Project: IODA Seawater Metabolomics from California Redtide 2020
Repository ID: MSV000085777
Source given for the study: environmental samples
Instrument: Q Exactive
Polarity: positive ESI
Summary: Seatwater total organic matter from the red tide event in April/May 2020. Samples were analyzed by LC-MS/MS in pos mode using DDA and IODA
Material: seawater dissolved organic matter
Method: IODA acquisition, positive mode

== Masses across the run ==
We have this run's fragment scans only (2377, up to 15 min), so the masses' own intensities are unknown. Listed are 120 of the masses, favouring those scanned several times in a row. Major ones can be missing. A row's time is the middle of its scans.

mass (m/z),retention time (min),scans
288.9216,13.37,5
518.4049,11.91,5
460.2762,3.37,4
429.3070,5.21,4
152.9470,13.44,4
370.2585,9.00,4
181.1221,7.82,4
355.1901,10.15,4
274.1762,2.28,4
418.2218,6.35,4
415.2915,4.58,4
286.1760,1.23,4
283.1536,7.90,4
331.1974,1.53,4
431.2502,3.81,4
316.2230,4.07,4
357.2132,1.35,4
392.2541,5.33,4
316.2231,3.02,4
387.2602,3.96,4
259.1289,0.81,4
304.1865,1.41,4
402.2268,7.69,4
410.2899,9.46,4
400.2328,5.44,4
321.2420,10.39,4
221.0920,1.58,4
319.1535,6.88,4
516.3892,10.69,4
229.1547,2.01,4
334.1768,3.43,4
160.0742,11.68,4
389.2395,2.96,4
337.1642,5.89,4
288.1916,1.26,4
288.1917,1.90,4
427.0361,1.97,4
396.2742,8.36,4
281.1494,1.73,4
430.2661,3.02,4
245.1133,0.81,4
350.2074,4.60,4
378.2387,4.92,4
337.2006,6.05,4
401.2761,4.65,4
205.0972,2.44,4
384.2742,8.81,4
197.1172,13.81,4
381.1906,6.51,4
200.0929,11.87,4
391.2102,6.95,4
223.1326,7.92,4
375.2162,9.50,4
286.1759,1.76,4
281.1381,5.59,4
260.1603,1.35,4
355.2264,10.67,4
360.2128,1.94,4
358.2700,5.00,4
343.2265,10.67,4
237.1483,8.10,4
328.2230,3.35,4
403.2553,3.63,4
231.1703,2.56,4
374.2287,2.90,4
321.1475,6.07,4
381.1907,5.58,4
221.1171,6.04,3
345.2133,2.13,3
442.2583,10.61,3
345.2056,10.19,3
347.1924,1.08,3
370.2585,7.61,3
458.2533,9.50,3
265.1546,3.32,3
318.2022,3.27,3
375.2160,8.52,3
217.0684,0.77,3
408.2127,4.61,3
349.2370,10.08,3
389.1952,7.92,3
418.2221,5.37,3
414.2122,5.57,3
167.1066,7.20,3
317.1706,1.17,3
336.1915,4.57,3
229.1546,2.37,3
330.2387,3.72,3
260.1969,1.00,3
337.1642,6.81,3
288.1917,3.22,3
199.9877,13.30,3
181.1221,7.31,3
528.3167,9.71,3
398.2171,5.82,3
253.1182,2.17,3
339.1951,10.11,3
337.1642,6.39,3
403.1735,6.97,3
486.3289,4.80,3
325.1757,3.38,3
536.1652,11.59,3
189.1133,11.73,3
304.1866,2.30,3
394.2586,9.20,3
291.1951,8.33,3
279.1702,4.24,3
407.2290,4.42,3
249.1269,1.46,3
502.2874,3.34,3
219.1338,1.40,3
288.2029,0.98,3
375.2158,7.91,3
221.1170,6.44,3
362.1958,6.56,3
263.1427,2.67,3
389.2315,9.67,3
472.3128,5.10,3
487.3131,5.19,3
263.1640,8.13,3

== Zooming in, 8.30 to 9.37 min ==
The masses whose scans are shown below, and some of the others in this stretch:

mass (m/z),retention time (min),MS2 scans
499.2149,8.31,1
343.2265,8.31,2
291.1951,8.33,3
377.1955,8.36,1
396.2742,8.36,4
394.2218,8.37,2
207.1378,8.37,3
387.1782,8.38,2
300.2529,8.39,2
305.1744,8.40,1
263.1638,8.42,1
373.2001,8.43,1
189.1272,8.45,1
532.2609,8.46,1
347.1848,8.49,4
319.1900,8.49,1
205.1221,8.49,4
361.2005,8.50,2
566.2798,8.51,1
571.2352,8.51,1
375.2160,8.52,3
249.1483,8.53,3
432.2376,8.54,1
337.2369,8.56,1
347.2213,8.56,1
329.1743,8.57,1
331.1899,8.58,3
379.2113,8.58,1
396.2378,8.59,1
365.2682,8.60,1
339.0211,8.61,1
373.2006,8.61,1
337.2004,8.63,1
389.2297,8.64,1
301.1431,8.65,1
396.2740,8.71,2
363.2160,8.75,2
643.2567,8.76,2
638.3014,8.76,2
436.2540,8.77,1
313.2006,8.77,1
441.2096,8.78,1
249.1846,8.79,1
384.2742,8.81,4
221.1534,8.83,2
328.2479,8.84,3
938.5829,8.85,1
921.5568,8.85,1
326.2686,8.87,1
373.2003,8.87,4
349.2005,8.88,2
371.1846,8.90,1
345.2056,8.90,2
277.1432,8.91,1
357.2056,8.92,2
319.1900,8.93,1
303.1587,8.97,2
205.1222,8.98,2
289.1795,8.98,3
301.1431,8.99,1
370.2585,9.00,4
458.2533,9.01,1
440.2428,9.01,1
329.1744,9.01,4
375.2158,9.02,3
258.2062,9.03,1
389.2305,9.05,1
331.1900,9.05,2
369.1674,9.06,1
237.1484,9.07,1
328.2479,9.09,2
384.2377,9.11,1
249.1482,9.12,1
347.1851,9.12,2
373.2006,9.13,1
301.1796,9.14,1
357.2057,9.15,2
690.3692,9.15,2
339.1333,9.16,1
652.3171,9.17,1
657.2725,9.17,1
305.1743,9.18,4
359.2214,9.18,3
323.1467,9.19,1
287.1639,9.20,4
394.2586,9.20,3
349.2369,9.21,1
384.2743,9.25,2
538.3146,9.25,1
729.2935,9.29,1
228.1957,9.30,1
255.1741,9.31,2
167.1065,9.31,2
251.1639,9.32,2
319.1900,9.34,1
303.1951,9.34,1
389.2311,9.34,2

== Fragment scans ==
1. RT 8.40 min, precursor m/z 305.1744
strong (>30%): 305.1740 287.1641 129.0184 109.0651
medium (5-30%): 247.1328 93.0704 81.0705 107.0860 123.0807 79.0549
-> Composition C18H25O4+; not identified further.
Fragment ions: 79.0549 C6H7+; 81.0705 C6H9+; 93.0704 C7H9+; 107.0860 C8H11+; 109.0651 C7H9O+; 123.0807 C8H11O+; 129.0184 C5H5O4+; 247.1328 C15H19O3+; 287.1641 C18H23O3+; 305.1740 C18H25O4+ precursor

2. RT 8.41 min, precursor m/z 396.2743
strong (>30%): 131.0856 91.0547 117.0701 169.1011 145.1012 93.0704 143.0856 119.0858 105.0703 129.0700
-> Composition C22H38NO5+; not identified further.
Fragment ions: 91.0547 C7H7+; 93.0704 C7H9+; 105.0703 C8H9+; 117.0701 C9H9+; 119.0858 C9H11+; 129.0700 C10H9+; 131.0856 C10H11+; 143.0856 C11H11+; 169.1011 C13H13+

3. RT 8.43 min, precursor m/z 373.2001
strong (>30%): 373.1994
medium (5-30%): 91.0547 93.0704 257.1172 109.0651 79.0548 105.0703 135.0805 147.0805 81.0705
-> Level 3: related to the [M+H]+ ion of Canrenoic acid, CC12CCC(=O)C=C1C=CC1C2CCC2(C)C1CCC2(O)CCC(=O)O, with +O -H2 (+13.9793 Da). Likely C22H28O5, observed as [M+H]+. The formula is firmer than the structure.
Fragment ions: 79.0548 C6H7+; 81.0705 C6H9+; 91.0547 C7H7+; 93.0704 C7H9+; 105.0703 C8H9+; 109.0651 C7H9O+; 135.0805 C9H11O+; 147.0805 C10H11O+; 373.1994 C22H29O5+ precursor

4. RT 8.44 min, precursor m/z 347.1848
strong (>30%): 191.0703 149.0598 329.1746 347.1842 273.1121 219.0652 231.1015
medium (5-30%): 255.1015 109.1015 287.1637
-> Composition C20H27O5+; not identified further.
Fragment ions: 109.1015 C8H13+; 149.0598 C9H9O2+; 191.0703 C11H11O3+; 219.0652 C12H11O4+; 231.1015 C14H15O3+; 273.1121 C16H17O4+; 287.1637 C18H23O3+; 329.1746 C20H25O4+; 347.1842 C20H27O5+ precursor

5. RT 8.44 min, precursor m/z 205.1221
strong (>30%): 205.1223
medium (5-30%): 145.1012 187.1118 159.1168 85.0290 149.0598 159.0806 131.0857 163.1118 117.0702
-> Composition C13H17O2+; not identified further.
Fragment ions: 85.0290 C4H5O2+; 117.0702 C9H9+; 131.0857 C10H11+; 149.0598 C9H9O2+; 159.0806 C11H11O+; 159.1168 C12H15+; 163.1118 C11H15O+; 187.1118 C13H15O+; 205.1223 C13H17O2+ precursor

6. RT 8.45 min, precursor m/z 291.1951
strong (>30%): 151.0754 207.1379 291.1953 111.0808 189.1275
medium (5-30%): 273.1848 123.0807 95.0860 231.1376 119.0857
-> Composition C18H27O3+; not identified further.
Fragment ions: 95.0860 C7H11+; 111.0808 C7H11O+; 119.0857 C9H11+; 123.0807 C8H11O+; 151.0754 C9H11O2+; 189.1275 C13H17O+; 207.1379 C13H19O2+; 231.1376 C15H19O2+; 273.1848 C18H25O2+; 291.1953 C18H27O3+ precursor

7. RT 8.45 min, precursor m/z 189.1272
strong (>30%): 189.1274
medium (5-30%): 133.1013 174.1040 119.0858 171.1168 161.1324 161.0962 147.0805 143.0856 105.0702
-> Composition C13H17O+; not identified further.
Fragment ions: 105.0702 C8H9+; 119.0858 C9H11+; 143.0856 C11H11+; 147.0805 C10H11O+; 161.0962 C11H13O+; 161.1324 C12H17+; 171.1168 C13H15+; 174.1040 C12H14O+•; 189.1274 C13H17O+ precursor

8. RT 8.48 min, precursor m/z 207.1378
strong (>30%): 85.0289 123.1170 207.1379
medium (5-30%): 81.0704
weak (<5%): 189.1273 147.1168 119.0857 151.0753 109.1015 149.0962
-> Composition C13H19O2+; not identified further.
Fragment ions: 81.0704 C6H9+; 85.0289 C4H5O2+; 123.1170 C9H15+; 189.1273 C13H17O+; 207.1379 C13H19O2+ precursor

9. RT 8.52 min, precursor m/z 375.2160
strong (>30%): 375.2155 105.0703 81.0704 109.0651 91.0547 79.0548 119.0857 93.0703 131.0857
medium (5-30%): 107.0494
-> Composition C22H31O5+; not identified further.
Fragment ions: 79.0548 C6H7+; 81.0704 C6H9+; 91.0547 C7H7+; 93.0703 C7H9+; 105.0703 C8H9+; 107.0494 C7H7O+; 109.0651 C7H9O+; 119.0857 C9H11+; 131.0857 C10H11+; 375.2155 C22H31O5+ precursor

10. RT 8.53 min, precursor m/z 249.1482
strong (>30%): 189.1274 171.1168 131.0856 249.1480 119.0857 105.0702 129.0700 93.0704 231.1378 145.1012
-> Composition C15H21O3+; not identified further.
Fragment ions: 93.0704 C7H9+; 105.0702 C8H9+; 119.0857 C9H11+; 129.0700 C10H9+; 131.0856 C10H11+; 171.1168 C13H15+; 189.1274 C13H17O+; 231.1378 C15H19O2+; 249.1480 C15H21O3+ precursor

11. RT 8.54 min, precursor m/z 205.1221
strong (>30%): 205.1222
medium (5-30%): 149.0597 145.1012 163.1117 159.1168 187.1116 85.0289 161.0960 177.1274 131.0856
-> Composition C13H17O2+; not identified further.
Fragment ions: 85.0289 C4H5O2+; 131.0856 C10H11+; 149.0597 C9H9O2+; 159.1168 C12H15+; 161.0960 C11H13O+; 163.1117 C11H15O+; 177.1274 C12H17O+; 187.1116 C13H15O+; 205.1222 C13H17O2+ precursor

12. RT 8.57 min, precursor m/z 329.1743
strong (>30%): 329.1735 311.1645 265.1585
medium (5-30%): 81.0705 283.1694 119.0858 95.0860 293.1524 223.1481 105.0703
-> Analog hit: 5-[2-(furan-3-yl)ethyl]-8a-(hydroxymethyl)-5,6-dimethyl-3,4,4a,6,7,8-hexahydronaphthalene-1-carboxylic acid | CC1CCC2(CO)C(C(=O)O)=CCCC2C1(C)CCc1ccoc1 | [M+H]+ | delta -4.0313 | -H4. Formula C20H24O4, [M+H]+. The link is tentative.
Fragment ions: 81.0705 C6H9+; 95.0860 C7H11+; 105.0703 C8H9+; 119.0858 C9H11+; 265.1585 C19H21O+; 311.1645 C20H23O3+; 329.1735 C20H25O4+ precursor

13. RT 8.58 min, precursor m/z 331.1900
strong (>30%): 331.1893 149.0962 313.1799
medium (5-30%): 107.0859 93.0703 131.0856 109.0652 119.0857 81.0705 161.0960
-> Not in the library, but it fragments like 4-Androsten-11beta-ol-3,17-dione (CC12CC(O)C3C(CCC4=CC(=O)CCC43C)C1CCC2=O) offset by +27.9949 = +CO. Formula C20H26O4, [M+H]+. Treat the relationship as a lead only.
Fragment ions: 81.0705 C6H9+; 93.0703 C7H9+; 107.0859 C8H11+; 109.0652 C7H9O+; 119.0857 C9H11+; 131.0856 C10H11+; 149.0962 C10H13O+; 161.0960 C11H13O+; 331.1893 C20H27O4+ precursor

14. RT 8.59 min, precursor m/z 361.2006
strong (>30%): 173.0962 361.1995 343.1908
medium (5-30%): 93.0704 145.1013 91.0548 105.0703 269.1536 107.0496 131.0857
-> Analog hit: Bufarenogin | CC12CCC(O)CC1CCC1C2C(=O)C(O)C2(C)C(c3ccc(=O)oc3)CCC12O | [M+H]+ | delta -56.0262 | -C3H4O. Likely C21H28O5, observed as [M+H]+. The link is tentative.
Fragment ions: 91.0548 C7H7+; 93.0704 C7H9+; 105.0703 C8H9+; 107.0496 C7H7O+; 131.0857 C10H11+; 173.0962 C12H13O+; 343.1908 C21H27O4+; 361.1995 C21H29O5+ precursor

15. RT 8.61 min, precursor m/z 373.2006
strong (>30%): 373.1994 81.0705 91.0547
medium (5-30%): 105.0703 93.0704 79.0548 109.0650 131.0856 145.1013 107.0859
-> Level 3: related to the [M+H]+ ion of Canrenoic acid, CC12CCC(=O)C=C1C=CC1C2CCC2(C)C1CCC2(O)CCC(=O)O, with +O -H2 (+13.9793 Da). Formula C22H28O5, [M+H]+. Treat the relationship as a lead only.
Fragment ions: 79.0548 C6H7+; 81.0705 C6H9+; 91.0547 C7H7+; 93.0704 C7H9+; 105.0703 C8H9+; 107.0859 C8H11+; 109.0650 C7H9O+; 131.0856 C10H11+; 373.1994 C22H29O5+ precursor

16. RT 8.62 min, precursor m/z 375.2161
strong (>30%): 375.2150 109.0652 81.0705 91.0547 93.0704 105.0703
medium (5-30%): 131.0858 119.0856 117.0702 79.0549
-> Composition C22H31O5+; not identified further.
Fragment ions: 79.0549 C6H7+; 81.0705 C6H9+; 91.0547 C7H7+; 93.0704 C7H9+; 105.0703 C8H9+; 109.0652 C7H9O+; 117.0702 C9H9+; 119.0856 C9H11+; 131.0858 C10H11+; 375.2150 C22H31O5+ precursor

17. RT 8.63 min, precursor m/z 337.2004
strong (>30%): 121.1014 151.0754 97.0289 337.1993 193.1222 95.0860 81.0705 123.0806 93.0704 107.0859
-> C19H29O5+; most likely C19H28O5 as [M+H]+. No structure assigned.
Fragment ions: 81.0705 C6H9+; 93.0704 C7H9+; 95.0860 C7H11+; 97.0289 C5H5O2+; 107.0859 C8H11+; 123.0806 C8H11O+; 151.0754 C9H11O2+; 193.1222 C12H17O2+; 337.1993 C19H29O5+ precursor

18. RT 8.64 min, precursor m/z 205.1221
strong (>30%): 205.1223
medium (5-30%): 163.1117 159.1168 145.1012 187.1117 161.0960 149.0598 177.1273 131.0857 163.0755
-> Composition C13H17O2+; not identified further.
Fragment ions: 131.0857 C10H11+; 149.0598 C9H9O2+; 159.1168 C12H15+; 161.0960 C11H13O+; 163.0755 C10H11O2+; 163.1117 C11H15O+; 177.1273 C12H17O+; 187.1117 C13H15O+; 205.1223 C13H17O2+ precursor

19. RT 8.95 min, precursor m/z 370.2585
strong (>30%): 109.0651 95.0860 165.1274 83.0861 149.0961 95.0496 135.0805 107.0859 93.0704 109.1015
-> C20H36NO5+; most likely C20H32O5 as [M+NH4]+. No structure assigned.
Fragment ions: 83.0861 C6H11+; 93.0704 C7H9+; 95.0496 C6H7O+; 95.0860 C7H11+; 107.0859 C8H11+; 109.0651 C7H9O+; 109.1015 C8H13+; 135.0805 C9H11O+; 149.0961 C10H13O+; 165.1274 C11H17O+

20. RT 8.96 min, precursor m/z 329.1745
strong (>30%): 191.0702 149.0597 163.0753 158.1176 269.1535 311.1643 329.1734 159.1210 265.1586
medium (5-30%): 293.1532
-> Composition C20H25O4+; not identified further.
Fragment ions: 149.0597 C9H9O2+; 163.0753 C10H11O2+; 191.0702 C11H11O3+; 265.1586 C19H21O+; 269.1535 C18H21O2+; 293.1532 C20H21O2+; 311.1643 C20H23O3+; 329.1734 C20H25O4+ precursor
Ranked candidates for C20H24O4 [M+H]+: Crocetin, CC(C=CC=C(C)C(=O)O)=CC=CC=C(C)C=CC=C(C)C(=O)O (24%); something else (76%)

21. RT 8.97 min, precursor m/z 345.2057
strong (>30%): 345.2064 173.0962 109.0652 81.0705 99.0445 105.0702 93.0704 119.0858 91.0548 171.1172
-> Composition C21H29O4+; not identified further.
Fragment ions: 81.0705 C6H9+; 91.0548 C7H7+; 93.0704 C7H9+; 99.0445 C5H7O2+; 105.0702 C8H9+; 109.0652 C7H9O+; 119.0858 C9H11+; 171.1172 C13H15+; 173.0962 C12H13O+; 345.2064 C21H29O4+ precursor

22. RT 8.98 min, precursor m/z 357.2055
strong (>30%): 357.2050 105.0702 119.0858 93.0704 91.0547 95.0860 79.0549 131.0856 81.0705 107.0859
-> Composition C22H29O4+; not identified further.
Fragment ions: 79.0549 C6H7+; 81.0705 C6H9+; 91.0547 C7H7+; 93.0704 C7H9+; 95.0860 C7H11+; 105.0702 C8H9+; 107.0859 C8H11+; 119.0858 C9H11+; 131.0856 C10H11+; 357.2050 C22H29O4+ precursor

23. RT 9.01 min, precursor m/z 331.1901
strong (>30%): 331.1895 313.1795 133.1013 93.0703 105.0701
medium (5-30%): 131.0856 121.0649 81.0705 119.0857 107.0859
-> Composition C20H27O4+; not identified further.
Fragment ions: 81.0705 C6H9+; 93.0703 C7H9+; 105.0701 C8H9+; 107.0859 C8H11+; 119.0857 C9H11+; 121.0649 C8H9O+; 131.0856 C10H11+; 313.1795 C20H25O3+; 331.1895 C20H27O4+ precursor

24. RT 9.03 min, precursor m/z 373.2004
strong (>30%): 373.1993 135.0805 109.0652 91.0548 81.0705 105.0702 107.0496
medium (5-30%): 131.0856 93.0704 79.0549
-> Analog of Canrenoic acid (CC12CCC(=O)C=C1C=CC1C2CCC2(C)C1CCC2(O)CCC(=O)O); mass difference +13.9793, +O -H2. That gives C22H28O5 ([M+H]+). The scaffold is a hypothesis.
Fragment ions: 79.0549 C6H7+; 81.0705 C6H9+; 91.0548 C7H7+; 93.0704 C7H9+; 105.0702 C8H9+; 107.0496 C7H7O+; 109.0652 C7H9O+; 131.0856 C10H11+; 135.0805 C9H11O+; 373.1993 C22H29O5+ precursor

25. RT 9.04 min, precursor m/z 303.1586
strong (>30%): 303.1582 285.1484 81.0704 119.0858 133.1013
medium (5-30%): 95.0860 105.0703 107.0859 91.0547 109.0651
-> Composition C18H23O4+; not identified further.
Fragment ions: 81.0704 C6H9+; 91.0547 C7H7+; 95.0860 C7H11+; 105.0703 C8H9+; 107.0859 C8H11+; 109.0651 C7H9O+; 119.0858 C9H11+; 285.1484 C18H21O3+; 303.1582 C18H23O4+ precursor

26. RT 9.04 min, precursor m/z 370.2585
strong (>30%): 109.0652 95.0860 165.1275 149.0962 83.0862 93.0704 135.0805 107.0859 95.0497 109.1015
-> Composition C20H36NO5+; not identified further.
Fragment ions: 83.0862 C6H11+; 93.0704 C7H9+; 95.0497 C6H7O+; 95.0860 C7H11+; 107.0859 C8H11+; 109.0652 C7H9O+; 109.1015 C8H13+; 135.0805 C9H11O+; 149.0962 C10H13O+; 165.1275 C11H17O+

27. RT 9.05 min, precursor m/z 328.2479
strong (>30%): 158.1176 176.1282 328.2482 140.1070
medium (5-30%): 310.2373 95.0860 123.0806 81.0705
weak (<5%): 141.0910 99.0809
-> C18H33NO4, [M+H]+: C1CCCCCCC(=O)NC(CC(C)C)C(O)CC(=O)OC1C or an isomer (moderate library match).
Fragment ions: 123.0806 C8H11O+; 140.1070 C8H14NO+; 158.1176 C8H16NO2+; 176.1282 C8H18NO3+; 310.2373 C18H32NO3+; 328.2482 C18H34NO4+ precursor

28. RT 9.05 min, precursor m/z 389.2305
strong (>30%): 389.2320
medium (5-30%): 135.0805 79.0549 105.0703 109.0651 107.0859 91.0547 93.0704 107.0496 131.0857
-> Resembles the [M+H]+ spectrum of Canrenoic acid (CC12CCC(=O)C=C1C=CC1C2CCC2(C)C1CCC2(O)CCC(=O)O, m/z 359.2217); the precursor differs by +CH2O. Formula C23H32O5, [M+H]+. The scaffold is a hypothesis.
Fragment ions: 79.0549 C6H7+; 91.0547 C7H7+; 93.0704 C7H9+; 105.0703 C8H9+; 107.0496 C7H7O+; 107.0859 C8H11+; 109.0651 C7H9O+; 131.0857 C10H11+; 135.0805 C9H11O+; 389.2320 C23H33O5+ precursor

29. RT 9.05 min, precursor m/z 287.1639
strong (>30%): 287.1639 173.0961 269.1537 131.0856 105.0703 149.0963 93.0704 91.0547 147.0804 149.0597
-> Composition C18H23O3+; not identified further.
Fragment ions: 91.0547 C7H7+; 93.0704 C7H9+; 105.0703 C8H9+; 131.0856 C10H11+; 147.0804 C10H11O+; 149.0597 C9H9O2+; 149.0963 C10H13O+; 173.0961 C12H13O+; 269.1537 C18H21O2+; 287.1639 C18H23O3+ precursor

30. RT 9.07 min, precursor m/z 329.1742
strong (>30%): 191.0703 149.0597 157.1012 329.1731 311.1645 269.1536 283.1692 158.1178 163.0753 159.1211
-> Composition C20H25O4+; not identified further.
Fragment ions: 149.0597 C9H9O2+; 157.1012 C12H13+; 163.0753 C10H11O2+; 191.0703 C11H11O3+; 269.1536 C18H21O2+; 283.1692 C19H23O2+; 311.1645 C20H23O3+; 329.1731 C20H25O4+ precursor
Ranked candidates for C20H24O4 [M+H]+: Crocetin, CC(C=CC=C(C)C(=O)O)=CC=CC=C(C)C=CC=C(C)C(=O)O (24%); something else (76%)

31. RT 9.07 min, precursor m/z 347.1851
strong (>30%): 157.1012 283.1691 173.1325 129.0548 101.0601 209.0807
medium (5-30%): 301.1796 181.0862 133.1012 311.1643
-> Composition C20H27O5+; not identified further.
Fragment ions: 101.0601 C5H9O2+; 129.0548 C6H9O3+; 157.1012 C12H13+; 173.1325 C13H17+; 181.0862 C10H13O3+; 209.0807 C11H13O4+; 283.1691 C19H23O2+; 301.1796 C19H25O3+; 311.1643 C20H23O3+

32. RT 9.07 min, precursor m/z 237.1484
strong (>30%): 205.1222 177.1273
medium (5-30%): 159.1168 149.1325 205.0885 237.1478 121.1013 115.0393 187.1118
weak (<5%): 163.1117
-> C14H21O3+; most likely C14H20O3 as [M+H]+. No structure assigned.
Fragment ions: 115.0393 C5H7O3+; 149.1325 C11H17+; 159.1168 C12H15+; 163.1117 C11H15O+; 177.1273 C12H17O+; 187.1118 C13H15O+; 205.1222 C13H17O2+; 237.1478 C14H21O3+ precursor

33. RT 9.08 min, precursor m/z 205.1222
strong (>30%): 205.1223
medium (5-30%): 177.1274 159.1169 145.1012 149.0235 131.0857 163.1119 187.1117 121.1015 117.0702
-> Composition C13H17O2+; not identified further.
Fragment ions: 117.0702 C9H9+; 131.0857 C10H11+; 159.1169 C12H15+; 163.1119 C11H15O+; 177.1274 C12H17O+; 187.1117 C13H15O+; 205.1223 C13H17O2+ precursor

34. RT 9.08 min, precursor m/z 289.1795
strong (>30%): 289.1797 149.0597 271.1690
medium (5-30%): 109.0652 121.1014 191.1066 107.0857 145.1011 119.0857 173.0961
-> C18H25O3+; most likely C18H24O3 as [M+H]+. No structure assigned.
Fragment ions: 107.0857 C8H11+; 109.0652 C7H9O+; 119.0857 C9H11+; 149.0597 C9H9O2+; 173.0961 C12H13O+; 191.1066 C12H15O2+; 271.1690 C18H23O2+; 289.1797 C18H25O3+ precursor

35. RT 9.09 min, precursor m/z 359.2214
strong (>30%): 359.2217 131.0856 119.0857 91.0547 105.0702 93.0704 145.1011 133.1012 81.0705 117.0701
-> C22H31O4+; most likely C22H30O4 as [M+H]+. No structure assigned.
Fragment ions: 81.0705 C6H9+; 91.0547 C7H7+; 93.0704 C7H9+; 105.0702 C8H9+; 117.0701 C9H9+; 119.0857 C9H11+; 131.0856 C10H11+; 359.2217 C22H31O4+ precursor
Ranked candidates for C22H30O4 [M+H]+: Canrenoic acid, CC12CCC(=O)C=C1C=CC1C2CCC2(C)C1CCC2(O)CCC(=O)O (24%); 13-epi-13-J4-NeuroP, CCC1C(=O)C=CC1C=CC(O)CC=CCC=CCC=CCCC(=O)O (4%); something else (72%)

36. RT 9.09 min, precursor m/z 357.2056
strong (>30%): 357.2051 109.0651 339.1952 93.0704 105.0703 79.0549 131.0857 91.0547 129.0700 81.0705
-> Composition C22H29O4+; not identified further.
Fragment ions: 79.0549 C6H7+; 81.0705 C6H9+; 91.0547 C7H7+; 93.0704 C7H9+; 105.0703 C8H9+; 109.0651 C7H9O+; 129.0700 C10H9+; 131.0857 C10H11+; 339.1952 C22H27O3+; 357.2051 C22H29O4+ precursor

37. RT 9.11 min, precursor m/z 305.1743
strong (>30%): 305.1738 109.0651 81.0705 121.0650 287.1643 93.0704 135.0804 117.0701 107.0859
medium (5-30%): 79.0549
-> Composition C18H25O4+; not identified further.
Fragment ions: 79.0549 C6H7+; 81.0705 C6H9+; 93.0704 C7H9+; 107.0859 C8H11+; 109.0651 C7H9O+; 117.0701 C9H9+; 121.0650 C8H9O+; 135.0804 C9H11O+; 287.1643 C18H23O3+; 305.1738 C18H25O4+ precursor

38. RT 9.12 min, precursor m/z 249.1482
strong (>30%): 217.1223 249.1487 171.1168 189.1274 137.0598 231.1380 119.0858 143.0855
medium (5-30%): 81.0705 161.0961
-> Composition C15H21O3+; not identified further.
Fragment ions: 81.0705 C6H9+; 119.0858 C9H11+; 137.0598 C8H9O2+; 143.0855 C11H11+; 161.0961 C11H13O+; 171.1168 C13H15+; 189.1274 C13H17O+; 217.1223 C14H17O2+; 231.1380 C15H19O2+; 249.1487 C15H21O3+ precursor

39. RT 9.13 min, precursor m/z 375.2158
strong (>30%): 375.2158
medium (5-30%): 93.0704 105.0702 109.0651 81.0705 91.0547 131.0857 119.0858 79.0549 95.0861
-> Composition C20H32NaO5+; not identified further. Another ion of the same compound would help confirm this.
Fragment ions: 79.0549 C6H7+; 81.0705 C6H9+; 91.0547 C7H7+; 93.0704 C7H9+; 95.0861 C7H11+; 105.0702 C8H9+; 109.0651 C7H9O+; 119.0858 C9H11+; 131.0857 C10H11+; 375.2158 C20H32NaO5+ precursor

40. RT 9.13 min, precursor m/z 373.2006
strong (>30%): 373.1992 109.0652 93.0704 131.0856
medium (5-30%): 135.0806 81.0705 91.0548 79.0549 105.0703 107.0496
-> Level 3: related to the [M+H]+ ion of Canrenoic acid, CC12CCC(=O)C=C1C=CC1C2CCC2(C)C1CCC2(O)CCC(=O)O, with +O -H2 (+13.9793 Da). So [M+H]+ of C22H28O5. The link is tentative.
Fragment ions: 79.0549 C6H7+; 81.0705 C6H9+; 91.0548 C7H7+; 93.0704 C7H9+; 105.0703 C8H9+; 107.0496 C7H7O+; 109.0652 C7H9O+; 131.0856 C10H11+; 135.0806 C9H11O+; 373.1992 C22H29O5+ precursor

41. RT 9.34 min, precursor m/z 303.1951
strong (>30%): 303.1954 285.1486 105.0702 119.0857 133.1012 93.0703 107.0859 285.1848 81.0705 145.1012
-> C19H27O3+; most likely C19H26O3 as [M+H]+. No structure assigned.
Fragment ions: 81.0705 C6H9+; 93.0703 C7H9+; 105.0702 C8H9+; 107.0859 C8H11+; 119.0857 C9H11+; 285.1848 C19H25O2+; 303.1954 C19H27O3+ precursor

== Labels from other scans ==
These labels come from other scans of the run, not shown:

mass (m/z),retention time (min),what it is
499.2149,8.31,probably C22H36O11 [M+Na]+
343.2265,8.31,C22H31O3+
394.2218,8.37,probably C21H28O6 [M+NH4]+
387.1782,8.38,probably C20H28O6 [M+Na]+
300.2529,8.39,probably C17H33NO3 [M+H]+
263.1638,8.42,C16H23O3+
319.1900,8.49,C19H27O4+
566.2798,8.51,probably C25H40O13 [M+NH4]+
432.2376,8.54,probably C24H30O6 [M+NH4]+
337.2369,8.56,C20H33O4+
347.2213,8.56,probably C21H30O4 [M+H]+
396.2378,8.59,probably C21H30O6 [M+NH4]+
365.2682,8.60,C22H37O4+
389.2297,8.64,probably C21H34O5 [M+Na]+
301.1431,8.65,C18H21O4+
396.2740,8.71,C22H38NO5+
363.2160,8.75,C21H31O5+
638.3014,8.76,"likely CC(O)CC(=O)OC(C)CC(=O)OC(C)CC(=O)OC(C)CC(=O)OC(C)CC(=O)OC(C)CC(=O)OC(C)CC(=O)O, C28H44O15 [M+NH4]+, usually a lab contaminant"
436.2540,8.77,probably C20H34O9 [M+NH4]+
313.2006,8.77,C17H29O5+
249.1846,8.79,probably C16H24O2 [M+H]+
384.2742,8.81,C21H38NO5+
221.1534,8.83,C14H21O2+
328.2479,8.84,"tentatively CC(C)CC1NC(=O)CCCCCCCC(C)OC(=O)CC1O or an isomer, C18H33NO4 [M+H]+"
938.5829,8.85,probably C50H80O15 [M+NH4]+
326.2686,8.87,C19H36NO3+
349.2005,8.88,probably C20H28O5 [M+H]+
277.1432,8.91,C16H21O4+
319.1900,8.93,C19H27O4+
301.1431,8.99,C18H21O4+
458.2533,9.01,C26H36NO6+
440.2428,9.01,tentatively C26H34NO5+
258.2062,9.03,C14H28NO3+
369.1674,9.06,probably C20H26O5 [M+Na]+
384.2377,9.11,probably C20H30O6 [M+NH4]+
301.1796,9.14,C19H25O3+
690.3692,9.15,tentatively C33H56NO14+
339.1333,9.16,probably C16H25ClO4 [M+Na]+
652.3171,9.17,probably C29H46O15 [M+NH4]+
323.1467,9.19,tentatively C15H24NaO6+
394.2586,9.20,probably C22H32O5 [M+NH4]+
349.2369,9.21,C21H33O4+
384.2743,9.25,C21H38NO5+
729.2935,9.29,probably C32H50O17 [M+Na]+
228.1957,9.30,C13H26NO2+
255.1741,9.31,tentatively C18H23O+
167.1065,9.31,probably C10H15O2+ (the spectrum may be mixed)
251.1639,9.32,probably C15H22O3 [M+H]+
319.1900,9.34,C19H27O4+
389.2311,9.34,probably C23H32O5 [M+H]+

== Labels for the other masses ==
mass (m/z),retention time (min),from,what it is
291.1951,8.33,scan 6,C18H27O3+
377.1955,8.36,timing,probably [M+H]+ of the molecule that gives 394.2218 (C21H28O6)
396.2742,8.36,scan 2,C22H38NO5+
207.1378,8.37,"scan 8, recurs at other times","C13H19O2+ (perhaps background, or a peak's tail)"
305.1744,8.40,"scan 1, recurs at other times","C18H25O4+ (perhaps background, or a peak's tail)"
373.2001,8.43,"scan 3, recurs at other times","probably C22H28O5 [M+H]+ (perhaps background, or a peak's tail)"
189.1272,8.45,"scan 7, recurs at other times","C13H17O+ (perhaps background, or a peak's tail)"
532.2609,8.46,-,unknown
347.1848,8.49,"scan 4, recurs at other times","C20H27O5+ (perhaps background, or a peak's tail)"
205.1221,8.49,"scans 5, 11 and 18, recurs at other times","C13H17O2+ (perhaps background, or a peak's tail)"
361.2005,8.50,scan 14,probably C21H28O5 [M+H]+
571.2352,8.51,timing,probably [M+Na]+ of the molecule that gives 566.2798 (C25H40O13)
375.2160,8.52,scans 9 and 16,C22H31O5+
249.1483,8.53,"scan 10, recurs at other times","C15H21O3+ (perhaps background, or a peak's tail)"
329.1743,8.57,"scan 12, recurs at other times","probably C20H24O4 [M+H]+ (perhaps background, or a peak's tail)"
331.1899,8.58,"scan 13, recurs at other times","probably C20H26O4 [M+H]+ (perhaps background, or a peak's tail)"
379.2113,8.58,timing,probably [M+H]+ of the molecule that gives 396.2378 (C21H30O6)
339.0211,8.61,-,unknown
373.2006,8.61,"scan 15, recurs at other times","probably C22H28O5 [M+H]+ (perhaps background, or a peak's tail)"
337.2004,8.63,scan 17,probably C19H28O5 [M+H]+
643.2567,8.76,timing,"probably [M+Na]+ of the molecule that gives 638.3014 (C28H44O15), usually a lab contaminant"
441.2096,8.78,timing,probably [M+Na]+ of the molecule that gives 436.2540 (C20H34O9)
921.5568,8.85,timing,probably [M+H]+ of the molecule that gives 938.5829 (C50H80O15)
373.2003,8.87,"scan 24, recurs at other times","probably C22H28O5 [M+H]+ (perhaps background, or a peak's tail)"
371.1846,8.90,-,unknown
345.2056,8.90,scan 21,C21H29O4+
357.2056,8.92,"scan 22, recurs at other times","C22H29O4+ (perhaps background, or a peak's tail)"
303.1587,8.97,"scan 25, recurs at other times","C18H23O4+ (perhaps background, or a peak's tail)"
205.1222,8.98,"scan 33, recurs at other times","C13H17O2+ (perhaps background, or a peak's tail)"
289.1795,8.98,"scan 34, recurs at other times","probably C18H24O3 [M+H]+ (perhaps background, or a peak's tail)"
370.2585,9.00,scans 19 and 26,probably C20H32O5 [M+NH4]+
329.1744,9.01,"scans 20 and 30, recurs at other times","C20H25O4+ (perhaps background, or a peak's tail)"
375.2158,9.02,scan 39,probably C20H32NaO5+
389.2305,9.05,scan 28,probably C23H32O5 [M+H]+
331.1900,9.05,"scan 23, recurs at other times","C20H27O4+ (perhaps background, or a peak's tail)"
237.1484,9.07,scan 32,probably C14H20O3 [M+H]+
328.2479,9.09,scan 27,"tentatively CC(C)CC1NC(=O)CCCCCCCC(C)OC(=O)CC1O or an isomer, C18H33NO4 [M+H]+"
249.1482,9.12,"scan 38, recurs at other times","C15H21O3+ (perhaps background, or a peak's tail)"
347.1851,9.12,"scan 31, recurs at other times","C20H27O5+ (perhaps background, or a peak's tail)"
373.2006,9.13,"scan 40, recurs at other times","probably C22H28O5 [M+H]+ (perhaps background, or a peak's tail)"
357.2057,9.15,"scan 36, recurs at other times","C22H29O4+ (perhaps background, or a peak's tail)"
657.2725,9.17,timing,probably [M+Na]+ of the molecule that gives 652.3171 (C29H46O15)
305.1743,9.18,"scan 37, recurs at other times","C18H25O4+ (perhaps background, or a peak's tail)"
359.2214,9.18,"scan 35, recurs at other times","probably C22H30O4 [M+H]+ (perhaps background, or a peak's tail)"
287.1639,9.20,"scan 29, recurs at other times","C18H23O3+ (perhaps background, or a peak's tail)"
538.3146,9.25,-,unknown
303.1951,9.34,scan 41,probably C19H26O3 [M+H]+

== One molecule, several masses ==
- At 8.37 min, 2 masses probably come from one molecule, C21H28O6: 394.2218 [M+NH4]+ and 377.1955 [M+H]+.
- At 8.51 min, 2 masses probably come from one molecule, C25H40O13: 566.2798 [M+NH4]+ and 571.2352 [M+Na]+.
- At 8.59 min, 2 masses probably come from one molecule, C21H30O6: 396.2378 [M+NH4]+ and 379.2113 [M+H]+.
- At 8.76 min, 2 masses probably come from one molecule, likely CC(O)CC(=O)OC(C)CC(=O)OC(C)CC(=O)OC(C)CC(=O)OC(C)CC(=O)OC(C)CC(=O)OC(C)CC(=O)O (C28H44O15), usually a lab contaminant: 638.3014 [M+NH4]+ and 643.2567 [M+Na]+.
- At 8.77 min, 2 masses probably come from one molecule, C20H34O9: 436.2540 [M+NH4]+ and 441.2096 [M+Na]+.
- At 8.85 min, 2 masses probably come from one molecule, C50H80O15: 938.5829 [M+NH4]+ and 921.5568 [M+H]+.
- At 9.17 min, 2 masses probably come from one molecule, C29H46O15: 652.3171 [M+NH4]+ and 657.2725 [M+Na]+.